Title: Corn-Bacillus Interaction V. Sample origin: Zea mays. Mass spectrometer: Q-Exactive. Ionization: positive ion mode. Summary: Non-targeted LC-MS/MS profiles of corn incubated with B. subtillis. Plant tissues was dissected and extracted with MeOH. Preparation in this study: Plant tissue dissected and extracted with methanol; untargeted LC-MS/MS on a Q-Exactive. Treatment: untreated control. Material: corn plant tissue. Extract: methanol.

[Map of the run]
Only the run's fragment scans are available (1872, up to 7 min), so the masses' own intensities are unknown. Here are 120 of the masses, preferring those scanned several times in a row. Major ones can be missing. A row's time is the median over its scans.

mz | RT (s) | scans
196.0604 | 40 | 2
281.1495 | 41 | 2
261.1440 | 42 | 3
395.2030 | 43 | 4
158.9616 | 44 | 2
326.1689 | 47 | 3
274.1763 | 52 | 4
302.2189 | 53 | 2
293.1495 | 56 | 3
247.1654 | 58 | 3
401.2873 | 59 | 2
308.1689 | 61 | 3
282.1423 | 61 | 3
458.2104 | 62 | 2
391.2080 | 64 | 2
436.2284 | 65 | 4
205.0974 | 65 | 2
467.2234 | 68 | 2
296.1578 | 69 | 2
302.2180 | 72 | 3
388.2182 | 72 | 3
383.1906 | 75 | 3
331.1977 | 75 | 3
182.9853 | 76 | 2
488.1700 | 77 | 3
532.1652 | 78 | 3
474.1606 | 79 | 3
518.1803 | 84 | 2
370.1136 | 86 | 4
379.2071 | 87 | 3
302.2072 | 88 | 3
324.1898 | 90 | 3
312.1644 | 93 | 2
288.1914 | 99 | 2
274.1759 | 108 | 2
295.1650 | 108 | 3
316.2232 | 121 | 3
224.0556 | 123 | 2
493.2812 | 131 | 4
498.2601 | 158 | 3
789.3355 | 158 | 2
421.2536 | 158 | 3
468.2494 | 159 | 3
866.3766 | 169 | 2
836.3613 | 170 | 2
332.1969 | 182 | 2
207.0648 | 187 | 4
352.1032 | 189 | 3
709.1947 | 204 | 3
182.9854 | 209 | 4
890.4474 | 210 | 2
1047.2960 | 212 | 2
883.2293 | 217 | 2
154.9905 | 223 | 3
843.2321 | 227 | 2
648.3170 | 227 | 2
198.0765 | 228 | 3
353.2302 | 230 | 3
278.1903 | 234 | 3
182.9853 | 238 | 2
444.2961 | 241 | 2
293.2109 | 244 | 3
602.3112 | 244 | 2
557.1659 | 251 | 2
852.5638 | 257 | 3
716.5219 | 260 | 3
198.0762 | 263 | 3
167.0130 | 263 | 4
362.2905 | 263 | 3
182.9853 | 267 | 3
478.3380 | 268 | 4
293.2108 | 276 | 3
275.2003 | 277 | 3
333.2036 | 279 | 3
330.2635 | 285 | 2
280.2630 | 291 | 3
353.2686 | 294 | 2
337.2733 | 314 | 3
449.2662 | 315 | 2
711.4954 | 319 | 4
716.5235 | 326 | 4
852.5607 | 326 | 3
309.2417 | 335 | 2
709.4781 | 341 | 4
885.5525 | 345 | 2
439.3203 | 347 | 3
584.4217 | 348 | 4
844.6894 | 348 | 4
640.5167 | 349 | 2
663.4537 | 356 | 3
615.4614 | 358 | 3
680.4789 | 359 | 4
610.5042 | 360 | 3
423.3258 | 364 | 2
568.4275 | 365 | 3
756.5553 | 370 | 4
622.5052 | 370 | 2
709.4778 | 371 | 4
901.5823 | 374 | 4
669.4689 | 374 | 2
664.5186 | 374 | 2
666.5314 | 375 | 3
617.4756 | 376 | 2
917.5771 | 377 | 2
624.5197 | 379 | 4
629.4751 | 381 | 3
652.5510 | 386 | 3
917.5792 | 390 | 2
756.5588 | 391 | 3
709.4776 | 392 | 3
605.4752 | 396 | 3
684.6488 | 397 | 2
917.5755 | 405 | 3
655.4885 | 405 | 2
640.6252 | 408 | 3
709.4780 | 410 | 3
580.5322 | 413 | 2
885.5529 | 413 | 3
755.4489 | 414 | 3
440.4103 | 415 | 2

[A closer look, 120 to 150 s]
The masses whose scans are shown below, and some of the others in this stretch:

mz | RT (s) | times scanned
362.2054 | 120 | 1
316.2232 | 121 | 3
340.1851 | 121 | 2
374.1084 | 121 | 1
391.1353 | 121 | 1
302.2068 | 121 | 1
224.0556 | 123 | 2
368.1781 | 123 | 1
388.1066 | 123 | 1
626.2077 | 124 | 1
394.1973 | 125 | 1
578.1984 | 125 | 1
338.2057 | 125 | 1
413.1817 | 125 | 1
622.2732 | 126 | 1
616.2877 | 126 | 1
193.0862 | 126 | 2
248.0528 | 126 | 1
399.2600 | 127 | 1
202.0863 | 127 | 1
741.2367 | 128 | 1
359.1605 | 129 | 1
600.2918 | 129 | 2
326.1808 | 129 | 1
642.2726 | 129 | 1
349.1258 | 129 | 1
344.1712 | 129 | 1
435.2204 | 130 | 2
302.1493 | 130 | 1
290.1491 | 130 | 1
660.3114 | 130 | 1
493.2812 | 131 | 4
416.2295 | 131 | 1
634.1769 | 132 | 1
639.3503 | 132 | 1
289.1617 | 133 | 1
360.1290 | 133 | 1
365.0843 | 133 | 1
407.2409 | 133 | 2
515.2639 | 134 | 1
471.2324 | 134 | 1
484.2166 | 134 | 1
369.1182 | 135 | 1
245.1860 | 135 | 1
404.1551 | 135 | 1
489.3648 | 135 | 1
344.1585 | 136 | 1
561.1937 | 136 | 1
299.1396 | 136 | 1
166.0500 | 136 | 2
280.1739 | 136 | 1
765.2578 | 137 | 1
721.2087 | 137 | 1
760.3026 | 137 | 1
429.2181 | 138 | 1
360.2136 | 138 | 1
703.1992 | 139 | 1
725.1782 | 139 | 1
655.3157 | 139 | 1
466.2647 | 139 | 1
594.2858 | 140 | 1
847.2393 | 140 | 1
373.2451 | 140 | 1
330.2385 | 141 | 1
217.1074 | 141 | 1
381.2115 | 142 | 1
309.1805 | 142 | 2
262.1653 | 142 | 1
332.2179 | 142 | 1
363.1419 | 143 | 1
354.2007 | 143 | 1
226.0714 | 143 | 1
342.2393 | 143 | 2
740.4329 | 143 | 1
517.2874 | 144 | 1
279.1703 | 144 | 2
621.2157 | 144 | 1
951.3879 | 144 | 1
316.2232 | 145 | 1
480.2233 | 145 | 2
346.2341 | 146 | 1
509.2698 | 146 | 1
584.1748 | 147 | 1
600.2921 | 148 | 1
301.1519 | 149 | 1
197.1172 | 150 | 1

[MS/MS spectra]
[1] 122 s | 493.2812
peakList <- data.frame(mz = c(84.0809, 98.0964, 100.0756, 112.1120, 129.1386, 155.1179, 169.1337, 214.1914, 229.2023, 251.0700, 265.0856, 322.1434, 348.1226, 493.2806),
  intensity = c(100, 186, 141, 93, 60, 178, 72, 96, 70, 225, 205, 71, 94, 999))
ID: C28H37N4O4+; most likely C28H36N4O4 as [M+H]+. No structure assigned. Confidence 0.98.
Candidates for C28H36N4O4 [M+H]+, with the chance of each: O=C1C2c3cc(ccc3OC2c2ccc(O)cc2)C2CC(O)=NCCCN1CCCCNCCCN2 0.28 | O=C1CC2NCCCNCCCCN(CCCN1)C(=O)C=Cc1ccc(O)c(c1)Oc1ccc2cc1 0.17 | O=C1CC2NCCCCNCCCN(CCCN1)C(=O)C1c3cc2ccc3OC1c1ccc(O)cc1 0.05 | O=C1CC2NCCCNCCCCN(CCCN1)C(=O)C1c3c(cccc32)OC1c1ccc(O)cc1 0.04 | other 0.46
Fragment ions: m/z 493.2806 precursor | m/z 348.1226 C21H18NO4+ | m/z 322.1434 C20H20NO3+ | m/z 265.0856 C17H13O3+ | m/z 251.0700 C16H11O3+ | m/z 229.2023 C11H25N4O+ | m/z 214.1914 C11H24N3O+ | m/z 169.1337 C9H17N2O+ | m/z 155.1179 C8H15N2O+ | m/z 129.1386 C7H17N2+ | m/z 112.1120 C7H14N+ | m/z 100.0756 C5H10NO+ | m/z 98.0964 C6H12N+ | m/z 84.0809 C5H10N+

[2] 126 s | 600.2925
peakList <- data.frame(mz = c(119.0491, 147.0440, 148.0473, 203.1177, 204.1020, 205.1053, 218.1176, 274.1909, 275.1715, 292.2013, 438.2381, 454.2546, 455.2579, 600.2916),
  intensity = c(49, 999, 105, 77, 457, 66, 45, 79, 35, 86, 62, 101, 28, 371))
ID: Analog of Dicoumaroyl Spermidine (O=C(C=Cc1ccc(O)cc1)NCCCCNCCCNC(=O)C=Cc1ccc(O)cc1); mass difference +162.0528, +C6H10O5. So [M+H]+ of C31H41N3O9. The formula is firmer than the structure.
Fragment ions: m/z 600.2916 precursor | m/z 454.2546 C22H36N3O7+ | m/z 438.2381 C25H32N3O4+ | m/z 292.2013 C16H26N3O2+ | m/z 274.1909 C16H24N3O+ | m/z 204.1020 C12H14NO2+ | m/z 203.1177 C12H15N2O+ | m/z 147.0440 C9H7O2+ | m/z 119.0491 C8H7O+

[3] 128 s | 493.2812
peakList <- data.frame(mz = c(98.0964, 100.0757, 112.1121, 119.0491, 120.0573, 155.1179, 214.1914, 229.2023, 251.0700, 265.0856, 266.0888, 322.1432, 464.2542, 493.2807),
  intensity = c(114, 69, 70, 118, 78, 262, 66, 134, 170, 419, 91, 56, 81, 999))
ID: Tentatively O=C1C2c3cc(ccc3OC2c2ccc(O)cc2)C2CC(O)=NCCCN1CCCCNCCCN2 or a related isomer (C28H36N4O4, [M+H]+). Confidence 0.52.
Candidates for C28H36N4O4 [M+H]+, with the chance of each: O=C1C2c3cc(ccc3OC2c2ccc(O)cc2)C2CC(O)=NCCCN1CCCCNCCCN2 0.35 | O=C1CC2NCCCNCCCCN(CCCN1)C(=O)C=Cc1ccc(O)c(c1)Oc1ccc2cc1 0.12 | O=C1CC2NCCCNCCCCN(CCCN1)C(=O)C1c3c(cccc32)OC1c1ccc(O)cc1 0.11 | O=C1CC2NCCCCNCCCN(CCCN1)C(=O)C1c3cc2ccc3OC1c1ccc(O)cc1 0.06 | other 0.36
Fragment ions: m/z 493.2807 precursor | m/z 464.2542 C27H34N3O4+ (loss of CH3N) | m/z 322.1432 C20H20NO3+ | m/z 265.0856 C17H13O3+ | m/z 251.0700 C16H11O3+ | m/z 229.2023 C11H25N4O+ | m/z 214.1914 C11H24N3O+ | m/z 155.1179 C8H15N2O+ | m/z 120.0573 C8H8O+• | m/z 119.0491 C8H7O+ | m/z 112.1121 C7H14N+ | m/z 100.0757 C5H10NO+ | m/z 98.0964 C6H12N+

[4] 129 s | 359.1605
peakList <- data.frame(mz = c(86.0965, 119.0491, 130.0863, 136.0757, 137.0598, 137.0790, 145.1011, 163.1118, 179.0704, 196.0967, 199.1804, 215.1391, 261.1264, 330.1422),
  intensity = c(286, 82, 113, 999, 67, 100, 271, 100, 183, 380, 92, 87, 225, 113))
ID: Tentatively COC(=O)C(Cc1ccc(O)cc1)NC(=O)C(N)Cc1ccc(O)cc1 or a related isomer (C19H22N2O5, [M+H]+). Confidence 0.55. Likely class: Carboxylic acids and derivatives.
Fragment ions: m/z 196.0967 C10H14NO3+ | m/z 179.0704 C10H11O3+ | m/z 163.1118 C11H15O+ | m/z 145.1011 C11H13+ | m/z 137.0598 C8H9O2+ | m/z 136.0757 C8H10NO+ | m/z 130.0863 C6H12NO2+ | m/z 119.0491 C8H7O+ | m/z 86.0965 C5H12N+

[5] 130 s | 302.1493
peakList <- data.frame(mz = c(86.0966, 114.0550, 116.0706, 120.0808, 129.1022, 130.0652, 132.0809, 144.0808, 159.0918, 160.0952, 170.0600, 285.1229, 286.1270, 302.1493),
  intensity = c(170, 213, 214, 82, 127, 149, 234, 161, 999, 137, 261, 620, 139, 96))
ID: Formula C16H19N3O3, ion [M+H]+. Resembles trp-pro (NC(Cc1c[nH]c2ccccc12)C(=O)N1CCCC1C(=O)O) but not peak for peak; possibly an isomer. Class: Organic acids and derivatives / Carboxylic acids and derivatives.
Fragment ions: m/z 302.1493 precursor | m/z 285.1229 C16H17N2O3+ (loss of NH3) | m/z 170.0600 C11H8NO+ | m/z 159.0918 C10H11N2+ | m/z 144.0808 C10H10N+ | m/z 132.0809 C9H10N+

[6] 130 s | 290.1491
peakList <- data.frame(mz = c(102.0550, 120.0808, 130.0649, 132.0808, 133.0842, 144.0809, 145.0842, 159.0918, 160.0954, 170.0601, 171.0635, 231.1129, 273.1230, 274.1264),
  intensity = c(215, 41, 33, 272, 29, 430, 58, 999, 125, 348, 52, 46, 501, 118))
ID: C15H20N3O3+; most likely C15H19N3O3 as [M+H]+. No structure assigned. Confidence 0.99.
Candidates for C15H19N3O3 [M+H]+, with the chance of each: CC(C)(NC(=O)C(N)Cc1c[nH]c2ccccc12)C(=O)O 0.21 | COC(=O)C(C)NC(=O)C(N)Cc1c[nH]c2ccccc12 0.07 | other 0.72
Fragment ions: m/z 273.1230 C15H17N2O3+ (loss of NH3) | m/z 231.1129 C13H15N2O2+ (loss of C2H5NO) | m/z 170.0601 C11H8NO+ | m/z 159.0918 C10H11N2+ | m/z 144.0809 C10H10N+ | m/z 132.0808 C9H10N+ | m/z 120.0808 C8H10N+ | m/z 102.0550 C4H8NO2+

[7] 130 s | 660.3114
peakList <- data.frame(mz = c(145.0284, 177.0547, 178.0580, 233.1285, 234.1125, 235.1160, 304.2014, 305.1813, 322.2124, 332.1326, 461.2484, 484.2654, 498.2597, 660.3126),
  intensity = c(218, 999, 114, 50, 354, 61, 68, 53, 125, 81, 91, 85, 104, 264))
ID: C33H46N3O11+; most likely C33H45N3O11 as [M+H]+. No structure assigned. Confidence 1.00.
Candidates for C33H45N3O11 [M+H]+, with the chance of each: COc1cc(C=CC(=O)NCCCNCCCCNC(=O)C=Cc2ccc(OC3OC(CO)C(O)C(O)C3O)c(OC)c2)ccc1O (in silico) 0.06 | COc1cc(C=CC(=O)NCCCCNCCCNC(=O)C=Cc2ccc(OC3OC(CO)C(O)C(O)C3O)c(OC)c2)ccc1O (in silico) 0.04 | other 0.90
Fragment ions: m/z 660.3126 precursor | m/z 498.2597 C27H36N3O6+ | m/z 484.2654 C23H38N3O8+ | m/z 461.2484 C21H37N2O9+ | m/z 332.1326 C14H22NO8+ | m/z 322.2124 C17H28N3O3+ | m/z 304.2014 C17H26N3O2+ | m/z 234.1125 C13H16NO3+ | m/z 233.1285 C13H17N2O2+ | m/z 177.0547 C10H9O3+ | m/z 145.0284 C9H5O2+

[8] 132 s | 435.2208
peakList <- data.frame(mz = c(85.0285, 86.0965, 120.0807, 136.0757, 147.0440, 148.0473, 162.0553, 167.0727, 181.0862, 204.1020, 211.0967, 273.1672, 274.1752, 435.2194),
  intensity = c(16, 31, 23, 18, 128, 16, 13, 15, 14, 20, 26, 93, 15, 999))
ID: Precursor loses C6H10O5 to 273.1672. Fragments with one fitting formula: 120.0807 C8H10N+, 86.0965 C5H12N+, 85.0285 C4H5O2+. Formula: undetermined. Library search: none.

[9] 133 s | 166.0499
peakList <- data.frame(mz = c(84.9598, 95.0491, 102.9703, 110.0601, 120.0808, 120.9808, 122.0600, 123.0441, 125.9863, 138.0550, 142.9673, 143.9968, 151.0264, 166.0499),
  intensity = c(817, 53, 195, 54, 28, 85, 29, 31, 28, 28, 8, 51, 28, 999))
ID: Reads as calcium adduct ion (CaC2H12N3O3+). Confidence 0.59.

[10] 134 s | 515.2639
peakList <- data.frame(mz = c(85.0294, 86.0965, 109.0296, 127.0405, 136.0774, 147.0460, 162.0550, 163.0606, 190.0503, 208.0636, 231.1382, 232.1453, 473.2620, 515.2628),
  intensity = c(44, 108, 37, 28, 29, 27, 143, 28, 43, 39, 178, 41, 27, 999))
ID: Appears at about the same time as scan 3, and together they fit one molecule, C28H36N4O4, as [M+H]+ there and [M+Na]+ here. Tentatively O=C1C2c3cc(ccc3OC2c2ccc(O)cc2)C2CC(O)=NCCCN1CCCCNCCCN2 or a related isomer (C28H36N4O4, [M+Na]+). Another ion of the same compound would help confirm this. Confidence 0.50.
Fragment ions: m/z 515.2628 precursor | m/z 232.1453 C13H18N3O+ | m/z 231.1382 C15H19O2+ | m/z 208.0636 C13H8N2O+• | m/z 190.0503 C10H8NO3+ | m/z 162.0550 C9H8NO2+ | m/z 86.0965 C5H12N+ | m/z 85.0294 C4H5O2+

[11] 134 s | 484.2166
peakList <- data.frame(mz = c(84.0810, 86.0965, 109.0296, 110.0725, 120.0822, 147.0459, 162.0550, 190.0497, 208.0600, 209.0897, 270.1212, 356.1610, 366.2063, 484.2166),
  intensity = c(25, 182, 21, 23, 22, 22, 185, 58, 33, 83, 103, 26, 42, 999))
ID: Fragments with one fitting formula: 86.0965 C5H12N+, 84.0810 C5H10N+. Formula: undetermined. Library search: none.

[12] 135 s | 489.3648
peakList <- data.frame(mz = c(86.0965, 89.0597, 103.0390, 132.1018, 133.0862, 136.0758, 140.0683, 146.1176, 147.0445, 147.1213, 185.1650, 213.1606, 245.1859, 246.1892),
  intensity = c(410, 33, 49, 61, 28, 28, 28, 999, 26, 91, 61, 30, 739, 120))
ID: Composition C24H49N4O6+; not identified further. Confidence 0.99. Likely class: Carboxylic acids and derivatives.
Fragment ions: m/z 245.1859 C12H25N2O3+ | m/z 185.1650 C10H21N2O+ | m/z 146.1176 C7H16NO2+ | m/z 132.1018 C6H14NO2+ | m/z 103.0390 C4H7O3+ | m/z 86.0965 C5H12N+

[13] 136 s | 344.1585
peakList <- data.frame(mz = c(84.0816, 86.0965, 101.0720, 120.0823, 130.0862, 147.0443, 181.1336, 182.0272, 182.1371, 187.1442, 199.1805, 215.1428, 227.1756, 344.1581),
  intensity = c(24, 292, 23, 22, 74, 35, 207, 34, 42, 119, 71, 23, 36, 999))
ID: C16H23N3NaO4+; most likely C16H23N3O4 as [M+Na]+. No structure assigned. Another ion of the same compound would help confirm this. Confidence 0.78.
Fragment ions: m/z 344.1581 precursor | m/z 215.1428 C15H19O+ | m/z 187.1442 C9H19N2O2+ | m/z 181.1336 C10H17N2O+ | m/z 147.0443 C9H7O2+ | m/z 130.0862 C6H12NO2+ | m/z 86.0965 C5H12N+ | m/z 84.0816 C5H10N+

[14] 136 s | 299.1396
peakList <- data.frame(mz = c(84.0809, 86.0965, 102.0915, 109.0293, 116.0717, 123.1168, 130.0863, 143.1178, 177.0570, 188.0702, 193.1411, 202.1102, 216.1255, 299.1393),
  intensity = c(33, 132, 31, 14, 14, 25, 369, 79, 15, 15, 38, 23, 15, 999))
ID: C12H24N2NaO3S+; most likely C12H24N2O3S as [M+Na]+. No structure assigned. Confidence 0.92. Likely class: Carboxylic acids and derivatives. Another ion of the same compound would help confirm this.
Fragment ions: m/z 299.1393 precursor | m/z 177.0570 C7H13O3S+ | m/z 143.1178 C7H15N2O+ | m/z 130.0863 C6H12NO2+ | m/z 123.1168 C9H15+ | m/z 102.0915 C5H12NO+ | m/z 86.0965 C5H12N+ | m/z 84.0809 C5H10N+

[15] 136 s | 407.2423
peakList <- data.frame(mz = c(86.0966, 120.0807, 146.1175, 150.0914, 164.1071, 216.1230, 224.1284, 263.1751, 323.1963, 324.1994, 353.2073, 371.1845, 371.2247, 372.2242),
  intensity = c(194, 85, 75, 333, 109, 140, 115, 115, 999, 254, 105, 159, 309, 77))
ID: Fragments with one fitting formula: 120.0807 C8H10N+, 86.0966 C5H12N+. Formula: undetermined. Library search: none.

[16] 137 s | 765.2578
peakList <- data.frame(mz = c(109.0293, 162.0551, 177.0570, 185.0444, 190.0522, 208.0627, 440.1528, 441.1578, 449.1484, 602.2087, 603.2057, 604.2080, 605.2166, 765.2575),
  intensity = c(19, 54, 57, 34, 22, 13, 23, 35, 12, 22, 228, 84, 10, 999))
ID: Tentatively Eleutheroside E, COc1cc(C2OCC3C(c4cc(OC)c(OC5OC(CO)C(O)C(O)C5O)c(OC)c4)OCC23)cc(OC)c1OC1OC(CO)C(O)C(O)C1O or a related isomer (C34H46O18, [M+Na]+). Confidence 0.57. Likely class: Lignan glycosides.
Fragment ions: m/z 765.2575 precursor | m/z 603.2057 C28H36NaO13+ | m/z 449.1484 C15H29O15+ | m/z 185.0444 C8H9O5+ | m/z 109.0293 C6H5O2+

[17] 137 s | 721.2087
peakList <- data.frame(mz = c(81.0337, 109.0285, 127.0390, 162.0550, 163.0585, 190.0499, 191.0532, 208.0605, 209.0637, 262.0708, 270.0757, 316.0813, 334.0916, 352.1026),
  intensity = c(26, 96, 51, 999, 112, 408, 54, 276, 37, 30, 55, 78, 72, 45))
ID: Tentative composition C32H42KO16+. Another ion of the same compound would help confirm this. Some main peaks are unassigned, so the spectrum may be mixed.

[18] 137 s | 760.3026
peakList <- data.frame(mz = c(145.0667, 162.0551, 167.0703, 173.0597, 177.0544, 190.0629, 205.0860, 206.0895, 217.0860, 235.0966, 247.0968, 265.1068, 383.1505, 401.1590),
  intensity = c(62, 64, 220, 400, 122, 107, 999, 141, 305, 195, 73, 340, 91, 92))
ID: Elutes with scan 16, and the two masses fit one molecule, C34H46O18, as [M+Na]+ there and [M+NH4]+ here. Putatively Eleutheroside E (C34H46O18, [M+NH4]+): COc1cc(C2OCC3C(c4cc(OC)c(OC5OC(CO)C(O)C(O)C5O)c(OC)c4)OCC23)cc(OC)c1OC1OC(CO)C(O)C(O)C1O A positional isomer or stereoisomer could give the same spectrum.
Fragment ions: m/z 401.1590 C22H25O7+ | m/z 383.1505 C22H23O6+ | m/z 265.1068 C14H17O5+ | m/z 247.0968 C14H15O4+ | m/z 235.0966 C13H15O4+ | m/z 217.0860 C13H13O3+ | m/z 205.0860 C12H13O3+ | m/z 190.0629 C11H10O3+• | m/z 173.0597 C11H9O2+ | m/z 167.0703 C9H11O3+

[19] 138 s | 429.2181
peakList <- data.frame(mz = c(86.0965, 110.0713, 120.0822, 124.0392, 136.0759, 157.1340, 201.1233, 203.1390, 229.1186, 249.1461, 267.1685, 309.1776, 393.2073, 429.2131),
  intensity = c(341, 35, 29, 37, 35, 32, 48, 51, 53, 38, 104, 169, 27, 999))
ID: Fragments with one fitting formula: 157.1340 C8H17N2O+, 136.0759 C8H10NO+, 86.0965 C5H12N+. Formula: undetermined. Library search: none.

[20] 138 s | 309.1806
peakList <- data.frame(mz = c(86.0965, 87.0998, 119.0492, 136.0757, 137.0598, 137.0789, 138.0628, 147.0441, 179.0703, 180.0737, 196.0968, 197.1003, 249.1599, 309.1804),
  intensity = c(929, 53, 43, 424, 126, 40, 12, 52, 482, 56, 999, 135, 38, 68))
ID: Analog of Ile-Tyr (CCC(C)C(N)C(=O)NC(Cc1ccc(O)cc1)C(=O)O); mass difference +14.0157, +CH2. That gives C16H24N2O4 ([M+H]+). Most simply one more CH2 (methylated form or homolog), position undetermined. The scaffold is a hypothesis.
Fragment ions: m/z 309.1804 precursor | m/z 249.1599 C14H21N2O2+ (loss of C2H4O2) | m/z 196.0968 C10H14NO3+ | m/z 179.0703 C10H11O3+ | m/z 147.0441 C9H7O2+ | m/z 137.0598 C8H9O2+ | m/z 136.0757 C8H10NO+ | m/z 119.0492 C8H7O+ | m/z 86.0965 C5H12N+

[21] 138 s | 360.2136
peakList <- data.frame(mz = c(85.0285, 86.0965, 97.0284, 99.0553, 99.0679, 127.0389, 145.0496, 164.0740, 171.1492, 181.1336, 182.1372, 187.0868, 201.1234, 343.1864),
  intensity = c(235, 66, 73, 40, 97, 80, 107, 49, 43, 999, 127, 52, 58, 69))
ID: Tentative composition C16H30N3O6+. Confidence 0.59.
Fragment ions: m/z 343.1864 C16H27N2O6+ (loss of NH3) | m/z 201.1234 C9H17N2O3+ | m/z 187.0868 C11H11N2O+ | m/z 181.1336 C10H17N2O+ | m/z 171.1492 C9H19N2O+ | m/z 145.0496 C6H9O4+ | m/z 127.0389 C6H7O3+ | m/z 99.0553 C4H7N2O+ | m/z 97.0284 C5H5O2+ | m/z 86.0965 C5H12N+ | m/z 85.0285 C4H5O2+

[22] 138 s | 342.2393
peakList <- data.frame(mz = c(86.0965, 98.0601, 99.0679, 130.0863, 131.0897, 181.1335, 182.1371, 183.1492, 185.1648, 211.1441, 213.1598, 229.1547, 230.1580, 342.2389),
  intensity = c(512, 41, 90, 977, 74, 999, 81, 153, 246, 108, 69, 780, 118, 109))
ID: C17H32N3O4+; most likely C17H31N3O4 as [M+H]+. No structure assigned. Confidence 0.94.
Fragment ions: m/z 342.2389 precursor | m/z 229.1547 C11H21N2O3+ | m/z 213.1598 C11H21N2O2+ | m/z 211.1441 C11H19N2O2+ | m/z 185.1648 C10H21N2O+ | m/z 183.1492 C10H19N2O+ | m/z 181.1335 C10H17N2O+ | m/z 130.0863 C6H12NO2+ | m/z 98.0601 C5H8NO+ | m/z 86.0965 C5H12N+

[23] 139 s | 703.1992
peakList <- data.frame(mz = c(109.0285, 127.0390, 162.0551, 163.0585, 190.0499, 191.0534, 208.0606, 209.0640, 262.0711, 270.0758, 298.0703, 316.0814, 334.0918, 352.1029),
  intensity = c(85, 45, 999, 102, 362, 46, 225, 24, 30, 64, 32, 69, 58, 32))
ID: Tentative formulas, best first: C29H39N2O16S+, score 0.13. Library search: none.

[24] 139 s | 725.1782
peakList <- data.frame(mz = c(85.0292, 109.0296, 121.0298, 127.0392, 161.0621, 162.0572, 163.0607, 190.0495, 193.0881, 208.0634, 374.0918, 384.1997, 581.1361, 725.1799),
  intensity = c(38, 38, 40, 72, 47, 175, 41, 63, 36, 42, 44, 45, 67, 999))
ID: Fragments with one fitting formula: 127.0392 C6H7O3+, 85.0292 C4H5O2+. Formula: undetermined. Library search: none.

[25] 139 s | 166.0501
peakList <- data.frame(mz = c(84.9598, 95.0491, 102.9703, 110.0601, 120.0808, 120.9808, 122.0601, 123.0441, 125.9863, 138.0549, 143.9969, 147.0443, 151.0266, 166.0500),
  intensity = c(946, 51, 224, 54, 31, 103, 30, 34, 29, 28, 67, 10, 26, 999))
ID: Reads as calcium adduct ion (CaC2H12N3O3+). Confidence 0.59.

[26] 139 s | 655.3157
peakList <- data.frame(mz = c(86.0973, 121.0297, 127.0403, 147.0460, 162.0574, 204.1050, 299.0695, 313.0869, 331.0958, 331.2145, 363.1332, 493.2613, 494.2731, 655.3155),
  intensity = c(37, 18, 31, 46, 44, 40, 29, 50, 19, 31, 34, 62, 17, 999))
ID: Precursor loses C6H10O5 to 493.2613. Fragments with one fitting formula: 86.0973 C5H12N+. Formula: undetermined. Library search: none.

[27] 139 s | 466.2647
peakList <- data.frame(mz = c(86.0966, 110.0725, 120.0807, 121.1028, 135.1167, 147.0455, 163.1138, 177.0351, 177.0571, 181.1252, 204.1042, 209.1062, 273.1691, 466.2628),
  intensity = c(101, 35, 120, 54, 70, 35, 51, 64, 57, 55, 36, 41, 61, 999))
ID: Fragments with one fitting formula: 135.1167 C10H15+, 120.0807 C8H10N+, 86.0966 C5H12N+. Formula: undetermined. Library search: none.

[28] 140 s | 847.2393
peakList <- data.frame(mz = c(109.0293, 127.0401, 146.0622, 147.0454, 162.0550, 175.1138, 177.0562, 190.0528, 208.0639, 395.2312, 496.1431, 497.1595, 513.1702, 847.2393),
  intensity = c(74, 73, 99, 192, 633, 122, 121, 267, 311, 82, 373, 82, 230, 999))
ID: Fragments with one fitting formula: 109.0293 C6H5O2+. Formula: undetermined. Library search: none.

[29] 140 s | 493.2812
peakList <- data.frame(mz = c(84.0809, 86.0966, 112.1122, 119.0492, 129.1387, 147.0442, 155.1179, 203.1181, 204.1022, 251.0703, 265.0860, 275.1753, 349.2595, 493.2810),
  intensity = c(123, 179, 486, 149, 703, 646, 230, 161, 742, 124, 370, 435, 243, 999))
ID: Tentatively O=C1C2c3cc(ccc3OC2c2ccc(O)cc2)C2CC(O)=NCCCN1CCCCNCCCN2 or a related isomer (C28H36N4O4, [M+H]+). Confidence 0.51. Likely class: 2-arylbenzofuran flavonoids. A better scan would help confirm this.
Candidates for C28H36N4O4 [M+H]+, with the chance of each: O=C1C2c3cc(ccc3OC2c2ccc(O)cc2)C2CC(O)=NCCCN1CCCCNCCCN2 0.30 | O=C1CC2NCCCCNCCCN(CCCN1)C(=O)C1c3cc2ccc3OC1c1ccc(O)cc1 0.07 | O=C1CC2NCCCNCCCCN(CCCN1)C(=O)C=Cc1ccc(O)c(c1)Oc1ccc2cc1 0.06 | O=C1CC2NCCCNCCCCN(CCCN1)C(=O)C1c3c(cccc32)OC1c1ccc(O)cc1 0.05 | other 0.52
Fragment ions: m/z 493.2810 precursor | m/z 275.1753 C16H23N2O2+ | m/z 265.0860 C17H13O3+ | m/z 251.0703 C16H11O3+ | m/z 204.1022 C12H14NO2+ | m/z 203.1181 C12H15N2O+ | m/z 155.1179 C8H15N2O+ | m/z 147.0442 C9H7O2+ | m/z 129.1387 C7H17N2+ | m/z 119.0492 C8H7O+ | m/z 112.1122 C7H14N+ | m/z 86.0966 C5H12N+ | m/z 84.0809 C5H10N+

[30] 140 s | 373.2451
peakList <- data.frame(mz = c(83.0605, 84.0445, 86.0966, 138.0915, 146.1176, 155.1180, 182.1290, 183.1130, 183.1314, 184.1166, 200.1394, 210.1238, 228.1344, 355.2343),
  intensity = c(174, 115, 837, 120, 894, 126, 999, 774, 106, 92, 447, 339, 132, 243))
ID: C17H33N4O5+; most likely C17H32N4O5 as [M+H]+. No structure assigned. Confidence 0.97. Likely class: Polypeptides.
Fragment ions: m/z 355.2343 C17H31N4O4+ (loss of H2O) | m/z 228.1344 C10H18N3O3+ | m/z 210.1238 C10H16N3O2+ | m/z 200.1394 C9H18N3O2+ | m/z 183.1130 C9H15N2O2+ | m/z 182.1290 C9H16N3O+ | m/z 155.1180 C8H15N2O+ | m/z 146.1176 C7H16NO2+ | m/z 138.0915 C8H12NO+ | m/z 86.0966 C5H12N+ | m/z 84.0445 C4H6NO+ | m/z 83.0605 C4H7N2+

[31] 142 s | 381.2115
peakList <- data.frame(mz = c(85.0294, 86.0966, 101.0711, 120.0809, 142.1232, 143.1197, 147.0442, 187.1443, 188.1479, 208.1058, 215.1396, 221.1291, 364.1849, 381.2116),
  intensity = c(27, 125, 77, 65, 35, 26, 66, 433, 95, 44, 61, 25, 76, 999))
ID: Precursor loses NH3 to 364.1849. Fragments with one fitting formula: 142.1232 C8H16NO+, 120.0809 C8H10N+, 101.0711 C4H9N2O+, 86.0966 C5H12N+, 85.0294 C4H5O2+. Tentative formulas, best first: C18H29N4O5+, score 0.21. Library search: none.

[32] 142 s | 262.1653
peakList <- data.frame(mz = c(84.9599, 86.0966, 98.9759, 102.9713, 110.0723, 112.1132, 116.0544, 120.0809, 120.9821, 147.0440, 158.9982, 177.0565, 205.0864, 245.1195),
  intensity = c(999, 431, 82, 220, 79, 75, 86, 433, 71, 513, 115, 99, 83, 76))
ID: Tentative composition C12H24NO5+. This spectrum alone may not be enough to confirm it. Some main peaks are unassigned, so the spectrum may be mixed.

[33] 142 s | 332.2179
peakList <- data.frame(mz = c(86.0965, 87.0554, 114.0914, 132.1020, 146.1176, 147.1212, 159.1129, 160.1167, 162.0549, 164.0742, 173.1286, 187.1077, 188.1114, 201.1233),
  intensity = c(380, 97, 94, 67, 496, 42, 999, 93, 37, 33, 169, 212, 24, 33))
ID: C15H30N3O5+; most likely C15H29N3O5 as [M+H]+. No structure assigned. Confidence 0.99.
Fragment ions: m/z 187.1077 C8H15N2O3+ | m/z 173.1286 C8H17N2O2+ | m/z 159.1129 C7H15N2O2+ | m/z 146.1176 C7H16NO2+ | m/z 132.1020 C6H14NO2+ | m/z 114.0914 C6H12NO+ | m/z 87.0554 C3H7N2O+ | m/z 86.0965 C5H12N+

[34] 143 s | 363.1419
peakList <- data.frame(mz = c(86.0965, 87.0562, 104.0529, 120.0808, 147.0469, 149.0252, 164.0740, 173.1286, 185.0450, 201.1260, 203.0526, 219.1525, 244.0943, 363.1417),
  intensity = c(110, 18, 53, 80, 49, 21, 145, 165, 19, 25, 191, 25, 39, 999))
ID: Fragments with one fitting formula: 120.0808 C8H10N+, 87.0562 C3H7N2O+, 86.0965 C5H12N+. Formula: undetermined. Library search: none.

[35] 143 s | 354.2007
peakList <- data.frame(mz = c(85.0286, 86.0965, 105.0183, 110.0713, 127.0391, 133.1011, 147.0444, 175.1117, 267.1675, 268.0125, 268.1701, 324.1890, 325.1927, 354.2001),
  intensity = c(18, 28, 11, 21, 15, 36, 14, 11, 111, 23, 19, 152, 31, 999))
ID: Elutes with scan 33, and together they fit one molecule, C15H29N3O5, as [M+H]+ there and [M+Na]+ here. That would make the ion C15H29N3NaO5+.
Fragment ions: m/z 354.2001 precursor | m/z 324.1890 C14H27N3NaO4+ (loss of CH2O) | m/z 267.1675 C12H24N2NaO3+ (loss of C3H5NO2) | m/z 175.1117 C12H15O+ | m/z 147.0444 C9H7O2+ | m/z 133.1011 C10H13+ | m/z 127.0391 C6H7O3+ | m/z 110.0713 C5H8N3+ | m/z 105.0183 C3H5O4+ | m/z 86.0965 C5H12N+ | m/z 85.0286 C4H5O2+

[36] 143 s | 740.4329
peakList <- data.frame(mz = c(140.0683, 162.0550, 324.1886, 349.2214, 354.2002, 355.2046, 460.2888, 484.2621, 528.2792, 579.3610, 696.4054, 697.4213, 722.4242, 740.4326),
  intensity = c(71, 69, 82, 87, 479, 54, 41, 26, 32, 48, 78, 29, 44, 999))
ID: Formula C39H55F2N7O5 ([M+H]+), rings plus double bonds: 15. No structure assigned.
Fragment ions: m/z 740.4326 precursor | m/z 722.4242 C39H54F2N7O4+ (loss of H2O) | m/z 697.4213 C38H55F2N6O4+ (loss of HNCO) | m/z 696.4054 C37H52F2N7O4+ (loss of C2H4O) | m/z 528.2792 C28H36F2N5O3+ | m/z 162.0550 C9H8NO2+

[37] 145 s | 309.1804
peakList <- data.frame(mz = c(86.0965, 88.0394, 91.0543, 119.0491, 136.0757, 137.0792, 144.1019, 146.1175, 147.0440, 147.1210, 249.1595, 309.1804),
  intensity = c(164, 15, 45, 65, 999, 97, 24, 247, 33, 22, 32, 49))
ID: Level 3: related to the [M+H]+ ion of H-Tyr-Leu-OH, CC(C)CC(NC(=O)C(N)Cc1ccc(O)cc1)C(=O)O, with +CH2 (+14.0157 Da). Likely C16H24N2O4, observed as [M+H]+. Most simply one more CH2 (methylated form or homolog), position undetermined.
Fragment ions: m/z 309.1804 precursor | m/z 249.1595 C14H21N2O2+ (loss of C2H4O2) | m/z 147.0440 C9H7O2+ | m/z 146.1175 C7H16NO2+ | m/z 144.1019 C7H14NO2+ | m/z 136.0757 C8H10NO+ | m/z 119.0491 C8H7O+ | m/z 91.0543 C7H7+ | m/z 86.0965 C5H12N+

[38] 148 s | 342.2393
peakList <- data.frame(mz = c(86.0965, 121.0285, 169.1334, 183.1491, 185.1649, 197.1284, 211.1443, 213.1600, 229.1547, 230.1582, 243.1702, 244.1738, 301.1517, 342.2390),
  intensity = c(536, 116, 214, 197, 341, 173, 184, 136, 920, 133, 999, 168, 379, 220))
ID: C17H32N3O4+; most likely C17H31N3O4 as [M+H]+. No structure assigned. Confidence 0.93.
Fragment ions: m/z 342.2390 precursor | m/z 243.1702 C12H23N2O3+ (loss of C5H9NO) | m/z 229.1547 C11H21N2O3+ | m/z 213.1600 C11H21N2O2+ | m/z 211.1443 C11H19N2O2+ | m/z 197.1284 C10H17N2O2+ | m/z 185.1649 C10H21N2O+ | m/z 183.1491 C10H19N2O+ | m/z 169.1334 C9H17N2O+ | m/z 121.0285 C7H5O2+ | m/z 86.0965 C5H12N+

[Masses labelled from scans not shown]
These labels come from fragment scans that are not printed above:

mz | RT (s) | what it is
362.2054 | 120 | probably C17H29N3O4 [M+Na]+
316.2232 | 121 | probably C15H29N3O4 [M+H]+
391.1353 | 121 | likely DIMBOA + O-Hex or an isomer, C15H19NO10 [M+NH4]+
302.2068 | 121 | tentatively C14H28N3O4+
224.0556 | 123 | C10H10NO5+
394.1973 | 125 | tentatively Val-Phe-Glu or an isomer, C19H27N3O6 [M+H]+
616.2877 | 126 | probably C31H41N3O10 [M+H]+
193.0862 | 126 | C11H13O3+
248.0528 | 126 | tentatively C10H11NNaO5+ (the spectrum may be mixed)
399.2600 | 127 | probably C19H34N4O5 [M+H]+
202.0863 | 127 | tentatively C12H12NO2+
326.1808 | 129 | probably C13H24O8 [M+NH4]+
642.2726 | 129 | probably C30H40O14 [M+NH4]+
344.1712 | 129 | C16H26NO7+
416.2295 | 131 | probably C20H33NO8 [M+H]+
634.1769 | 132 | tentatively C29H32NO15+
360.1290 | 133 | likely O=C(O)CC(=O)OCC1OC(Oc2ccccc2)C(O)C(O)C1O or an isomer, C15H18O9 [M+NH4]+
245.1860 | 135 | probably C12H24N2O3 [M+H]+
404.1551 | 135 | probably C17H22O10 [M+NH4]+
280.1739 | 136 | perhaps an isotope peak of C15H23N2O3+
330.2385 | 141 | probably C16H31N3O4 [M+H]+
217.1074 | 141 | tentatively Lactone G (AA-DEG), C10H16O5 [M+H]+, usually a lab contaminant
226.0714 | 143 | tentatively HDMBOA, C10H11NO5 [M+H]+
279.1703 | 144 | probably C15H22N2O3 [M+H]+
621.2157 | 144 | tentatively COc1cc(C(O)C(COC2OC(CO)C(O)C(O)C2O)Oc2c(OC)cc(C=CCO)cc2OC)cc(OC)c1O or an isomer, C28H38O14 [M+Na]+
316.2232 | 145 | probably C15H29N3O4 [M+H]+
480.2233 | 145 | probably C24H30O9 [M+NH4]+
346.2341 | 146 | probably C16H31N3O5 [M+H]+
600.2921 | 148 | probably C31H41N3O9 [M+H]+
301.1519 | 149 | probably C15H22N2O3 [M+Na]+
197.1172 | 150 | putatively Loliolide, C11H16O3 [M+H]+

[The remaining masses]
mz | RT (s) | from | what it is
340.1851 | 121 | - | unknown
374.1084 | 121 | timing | probably [M+H]+ of the molecule that gives 391.1353 (likely DIMBOA + O-Hex or an isomer)
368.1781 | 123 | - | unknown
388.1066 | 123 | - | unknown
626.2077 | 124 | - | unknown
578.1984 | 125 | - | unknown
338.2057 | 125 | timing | probably [M+Na]+ of the molecule that gives 316.2232 (C15H29N3O4)
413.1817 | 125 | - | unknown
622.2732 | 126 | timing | probably [M+Na]+ of the molecule that gives 600.2918 (C31H41N3O9)
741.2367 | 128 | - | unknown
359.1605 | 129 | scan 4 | tentatively COC(=O)C(Cc1ccc(O)cc1)NC(=O)C(N)Cc1ccc(O)cc1 or an isomer, C19H22N2O5 [M+H]+
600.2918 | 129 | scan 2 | probably C31H41N3O9 [M+H]+
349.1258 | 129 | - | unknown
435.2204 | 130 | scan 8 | unknown
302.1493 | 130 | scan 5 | tentatively trp-pro or an isomer, C16H19N3O3 [M+H]+
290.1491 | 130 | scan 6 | probably C15H19N3O3 [M+H]+
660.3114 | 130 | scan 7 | probably C33H45N3O11 [M+H]+
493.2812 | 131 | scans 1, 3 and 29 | tentatively O=C1C2c3cc(ccc3OC2c2ccc(O)cc2)C2CC(O)=NCCCN1CCCCNCCCN2 or an isomer, C28H36N4O4 [M+H]+
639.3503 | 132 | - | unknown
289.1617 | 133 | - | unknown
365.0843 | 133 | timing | probably [M+Na]+ of the molecule that gives 360.1290 (likely O=C(O)CC(=O)OCC1OC(Oc2ccccc2)C(O)C(O)C1O or an isomer)
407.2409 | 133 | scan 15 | unknown
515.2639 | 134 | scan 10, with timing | probably [M+Na]+ of the molecule that gives 493.2812 (C28H36N4O4)
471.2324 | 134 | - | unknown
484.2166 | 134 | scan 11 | unknown
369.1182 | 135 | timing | probably [M+H-H2O]+ of the molecule that gives 404.1551 (C17H22O10)
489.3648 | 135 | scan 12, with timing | probably [2M+H]+ of the molecule that gives 245.1860 (C12H24N2O3)
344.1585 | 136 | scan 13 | probably C16H23N3O4 [M+Na]+
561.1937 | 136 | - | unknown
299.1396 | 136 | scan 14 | probably C12H24N2O3S [M+Na]+
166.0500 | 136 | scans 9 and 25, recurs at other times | probably a calcium adduct ion (perhaps background, or a peak's tail)
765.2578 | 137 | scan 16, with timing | probably [M+Na]+ of the molecule that gives 760.3026 (putatively Eleutheroside E or an isomer)
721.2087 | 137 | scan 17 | tentatively C32H42KO16+ (the spectrum may be mixed)
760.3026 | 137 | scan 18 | putatively Eleutheroside E or an isomer, C34H46O18 [M+NH4]+
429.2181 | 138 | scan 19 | unknown
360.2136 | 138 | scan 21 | tentatively C16H30N3O6+
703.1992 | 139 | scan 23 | unknown
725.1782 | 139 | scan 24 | unknown
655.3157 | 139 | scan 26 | unknown
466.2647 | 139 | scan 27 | unknown
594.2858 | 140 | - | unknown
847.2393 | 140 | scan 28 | unknown
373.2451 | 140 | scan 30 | probably C17H32N4O5 [M+H]+
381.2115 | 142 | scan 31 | unknown
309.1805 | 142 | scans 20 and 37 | probably C16H24N2O4 [M+H]+
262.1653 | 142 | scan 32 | tentatively C12H24NO5+ (the spectrum may be mixed)
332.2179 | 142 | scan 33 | probably C15H29N3O5 [M+H]+
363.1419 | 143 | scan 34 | unknown
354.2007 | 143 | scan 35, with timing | probably [M+Na]+ of the molecule that gives 332.2179 (C15H29N3O5)
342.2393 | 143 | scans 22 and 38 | probably C17H31N3O4 [M+H]+
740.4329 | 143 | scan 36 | probably C39H55F2N7O5 [M+H]+
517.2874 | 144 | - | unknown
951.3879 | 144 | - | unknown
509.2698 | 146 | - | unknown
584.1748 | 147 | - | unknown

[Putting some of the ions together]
- At 121 s, 2 masses probably come from one molecule, C15H29N3O4: 316.2232 [M+H]+ and 338.2057 [M+Na]+.
- At 121 s, 2 masses probably come from one molecule, likely DIMBOA + O-Hex or an isomer (C15H19NO10): 391.1353 [M+NH4]+ and 374.1084 [M+H]+.
- At 129 s, 2 masses probably come from one molecule, C31H41N3O9: 600.2918 [M+H]+ and 622.2732 [M+Na]+.
- At 131 s, 2 masses probably come from one molecule, tentatively O=C1C2c3cc(ccc3OC2c2ccc(O)cc2)C2CC(O)=NCCCN1CCCCNCCCN2 or an isomer (C28H36N4O4): 493.2812 [M+H]+ and 515.2639 [M+Na]+.
- At 133 s, 2 masses probably come from one molecule, likely O=C(O)CC(=O)OCC1OC(Oc2ccccc2)C(O)C(O)C1O or an isomer (C15H18O9): 360.1290 [M+NH4]+ and 365.0843 [M+Na]+.
- At 135 s, 2 masses probably come from one molecule, C12H24N2O3: 245.1860 [M+H]+ and 489.3648 [2M+H]+.
- At 135 s, 2 masses probably come from one molecule, C17H22O10: 404.1551 [M+NH4]+ and 369.1182 [M+H-H2O]+.
- At 137 s, 2 masses probably come from one molecule, putatively Eleutheroside E or an isomer (C34H46O18): 760.3026 [M+NH4]+ and 765.2578 [M+Na]+.
- At 142 s, 2 masses probably come from one molecule, C15H29N3O5: 332.2179 [M+H]+ and 354.2007 [M+Na]+.